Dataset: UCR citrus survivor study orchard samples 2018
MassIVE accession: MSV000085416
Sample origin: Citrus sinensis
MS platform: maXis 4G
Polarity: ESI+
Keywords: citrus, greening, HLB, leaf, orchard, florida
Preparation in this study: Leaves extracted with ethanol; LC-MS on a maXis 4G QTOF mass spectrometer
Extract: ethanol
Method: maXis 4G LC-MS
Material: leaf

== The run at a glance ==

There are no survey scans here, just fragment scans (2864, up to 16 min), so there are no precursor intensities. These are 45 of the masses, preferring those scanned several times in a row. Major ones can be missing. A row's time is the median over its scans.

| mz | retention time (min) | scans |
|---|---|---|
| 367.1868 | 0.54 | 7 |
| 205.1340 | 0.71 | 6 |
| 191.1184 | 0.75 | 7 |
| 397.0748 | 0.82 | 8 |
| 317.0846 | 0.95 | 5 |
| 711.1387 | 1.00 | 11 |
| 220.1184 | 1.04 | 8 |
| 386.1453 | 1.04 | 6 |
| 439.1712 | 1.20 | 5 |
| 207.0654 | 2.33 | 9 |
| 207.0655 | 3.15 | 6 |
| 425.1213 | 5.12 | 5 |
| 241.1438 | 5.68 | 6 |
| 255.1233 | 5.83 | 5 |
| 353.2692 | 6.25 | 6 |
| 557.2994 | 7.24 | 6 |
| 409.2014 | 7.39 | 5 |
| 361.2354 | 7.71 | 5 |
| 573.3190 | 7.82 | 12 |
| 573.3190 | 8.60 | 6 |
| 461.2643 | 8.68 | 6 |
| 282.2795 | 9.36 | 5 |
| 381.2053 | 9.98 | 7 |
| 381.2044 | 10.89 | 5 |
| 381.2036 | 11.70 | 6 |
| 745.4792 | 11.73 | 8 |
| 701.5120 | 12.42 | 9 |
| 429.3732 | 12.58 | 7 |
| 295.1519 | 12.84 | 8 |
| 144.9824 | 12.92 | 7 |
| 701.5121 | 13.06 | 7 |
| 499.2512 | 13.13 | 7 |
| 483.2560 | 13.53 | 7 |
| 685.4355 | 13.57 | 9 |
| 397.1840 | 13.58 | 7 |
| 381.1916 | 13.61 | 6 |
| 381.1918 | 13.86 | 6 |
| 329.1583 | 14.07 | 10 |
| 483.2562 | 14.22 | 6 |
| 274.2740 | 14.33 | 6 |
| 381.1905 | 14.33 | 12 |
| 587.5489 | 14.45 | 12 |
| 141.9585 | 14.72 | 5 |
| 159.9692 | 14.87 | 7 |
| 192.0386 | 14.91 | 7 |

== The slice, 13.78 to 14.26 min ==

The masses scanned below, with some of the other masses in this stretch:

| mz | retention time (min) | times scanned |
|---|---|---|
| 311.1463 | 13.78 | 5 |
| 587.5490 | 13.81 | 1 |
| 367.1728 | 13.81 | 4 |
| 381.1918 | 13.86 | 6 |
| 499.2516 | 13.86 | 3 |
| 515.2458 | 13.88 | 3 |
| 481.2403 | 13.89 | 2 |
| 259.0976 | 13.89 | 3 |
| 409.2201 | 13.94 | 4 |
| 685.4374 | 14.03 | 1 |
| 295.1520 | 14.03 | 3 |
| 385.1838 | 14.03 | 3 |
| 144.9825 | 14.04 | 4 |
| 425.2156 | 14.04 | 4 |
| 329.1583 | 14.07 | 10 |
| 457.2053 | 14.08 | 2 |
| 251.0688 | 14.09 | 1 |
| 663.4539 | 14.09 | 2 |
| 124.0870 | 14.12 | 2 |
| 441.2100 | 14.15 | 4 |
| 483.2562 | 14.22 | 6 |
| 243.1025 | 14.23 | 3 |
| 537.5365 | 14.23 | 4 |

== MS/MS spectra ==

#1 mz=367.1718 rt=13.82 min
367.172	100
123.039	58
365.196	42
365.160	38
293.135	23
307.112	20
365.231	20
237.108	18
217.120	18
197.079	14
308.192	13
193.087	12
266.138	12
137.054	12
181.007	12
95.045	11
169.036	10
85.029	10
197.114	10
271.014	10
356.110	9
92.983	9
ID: Ion formula probably C17H28NaO7+. The call may need more than this one scan.

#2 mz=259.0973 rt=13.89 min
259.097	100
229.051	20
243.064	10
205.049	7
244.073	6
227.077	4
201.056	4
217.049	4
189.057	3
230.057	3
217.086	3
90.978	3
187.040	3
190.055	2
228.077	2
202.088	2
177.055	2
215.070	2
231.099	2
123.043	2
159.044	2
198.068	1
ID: Ion formula C15H15O4+; adduct and structure open.

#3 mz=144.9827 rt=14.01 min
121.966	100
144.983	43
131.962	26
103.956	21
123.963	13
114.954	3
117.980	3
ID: Reads as inorganic or metal-containing ion.

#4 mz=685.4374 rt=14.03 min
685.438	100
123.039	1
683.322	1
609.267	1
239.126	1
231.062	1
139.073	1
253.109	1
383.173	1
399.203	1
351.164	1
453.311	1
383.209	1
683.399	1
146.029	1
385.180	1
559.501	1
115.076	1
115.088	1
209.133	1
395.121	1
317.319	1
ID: Ion formula C42H63NaO4P+; adduct and structure open. This ion alone may not settle the call.

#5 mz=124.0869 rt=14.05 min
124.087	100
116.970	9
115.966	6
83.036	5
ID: Ion formula probably C6H10N3+.

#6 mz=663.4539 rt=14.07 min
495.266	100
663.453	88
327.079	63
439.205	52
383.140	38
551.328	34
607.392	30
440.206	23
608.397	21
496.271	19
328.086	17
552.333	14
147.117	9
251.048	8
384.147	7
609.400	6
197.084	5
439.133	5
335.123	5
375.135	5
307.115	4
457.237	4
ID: Tentative: Tris(2,4-di-tert-butylphenyl)phosphate (C42H63O4P, [M+H]+), CC(C)(C)c1ccc(OP(=O)(Oc2ccc(C(C)(C)C)cc2C(C)(C)C)Oc2ccc(C(C)(C)C)cc2C(C)(C)C)c(C(C)(C)C)c1, or a close isomer.
Peaks:
- 328.086: C18H17O4P+•
- 383.140: C22H24O4P+
- 439.205: C26H32O4P+
- 495.266: C30H40O4P+
- 551.328: C34H48O4P+
- 607.392: C38H56O4P+
- 608.397: C38H57O4P+•
- 663.453: C42H64O4P+ (precursor)

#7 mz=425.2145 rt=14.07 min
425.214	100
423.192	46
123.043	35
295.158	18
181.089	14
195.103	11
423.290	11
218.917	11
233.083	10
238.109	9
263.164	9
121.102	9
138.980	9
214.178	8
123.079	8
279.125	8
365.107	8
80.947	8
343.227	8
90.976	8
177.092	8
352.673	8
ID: Ion formula probably C20H34NaO8+. The call may need more than this one scan.

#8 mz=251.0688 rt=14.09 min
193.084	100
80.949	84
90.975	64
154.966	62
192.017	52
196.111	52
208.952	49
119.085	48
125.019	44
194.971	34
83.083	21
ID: Ion formula probably C14H12NaO3+. This ion alone may not settle the call.

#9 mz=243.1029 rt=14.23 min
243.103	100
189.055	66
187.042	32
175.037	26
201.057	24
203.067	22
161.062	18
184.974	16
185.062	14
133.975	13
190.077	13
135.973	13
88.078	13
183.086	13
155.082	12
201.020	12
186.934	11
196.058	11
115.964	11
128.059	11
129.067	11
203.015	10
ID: Ion formula C15H15O3+; adduct and structure open. A better scan would help confirm this. Much of the strong signal is not assigned to this ion.

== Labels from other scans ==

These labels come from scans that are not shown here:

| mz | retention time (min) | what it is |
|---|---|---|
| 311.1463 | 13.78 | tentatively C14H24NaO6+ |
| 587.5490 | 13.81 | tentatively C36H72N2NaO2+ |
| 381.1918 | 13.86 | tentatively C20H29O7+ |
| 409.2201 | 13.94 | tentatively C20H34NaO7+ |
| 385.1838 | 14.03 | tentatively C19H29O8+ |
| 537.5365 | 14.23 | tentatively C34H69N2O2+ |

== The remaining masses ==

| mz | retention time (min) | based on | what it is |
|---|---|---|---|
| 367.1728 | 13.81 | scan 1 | tentatively C17H28NaO7+ |
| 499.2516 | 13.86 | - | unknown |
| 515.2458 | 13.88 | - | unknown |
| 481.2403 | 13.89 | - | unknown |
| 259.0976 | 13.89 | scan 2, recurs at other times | probably C15H15O4+ (perhaps background, or a peak's tail) |
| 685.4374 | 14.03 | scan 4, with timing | probably [M+Na]+ of the molecule that gives 663.4539 (tentatively Tris(2,4-di-tert-butylphenyl)phosphate or an isomer), usually a lab contaminant |
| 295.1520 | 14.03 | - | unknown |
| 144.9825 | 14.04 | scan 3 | probably an inorganic or metal-containing ion |
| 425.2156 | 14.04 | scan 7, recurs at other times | tentatively C20H34NaO8+ (perhaps background, or a peak's tail) |
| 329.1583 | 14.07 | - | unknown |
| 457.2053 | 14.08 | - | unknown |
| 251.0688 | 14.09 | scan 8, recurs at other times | tentatively C14H12NaO3+ (perhaps background, or a peak's tail) |
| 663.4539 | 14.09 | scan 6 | tentatively Tris(2,4-di-tert-butylphenyl)phosphate or an isomer, C42H63O4P [M+H]+, usually a lab contaminant |
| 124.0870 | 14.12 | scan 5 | tentatively C6H10N3+ |
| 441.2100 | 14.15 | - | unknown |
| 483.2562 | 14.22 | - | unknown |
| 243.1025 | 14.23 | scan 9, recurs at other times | probably C15H15O3+ (the spectrum may be mixed) (perhaps background, or a peak's tail) |

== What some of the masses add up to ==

- At 14.09 min, 2 masses probably come from one molecule, tentatively Tris(2,4-di-tert-butylphenyl)phosphate or an isomer (C42H63O4P), usually a lab contaminant: 663.4539 [M+H]+ and 685.4374 [M+Na]+.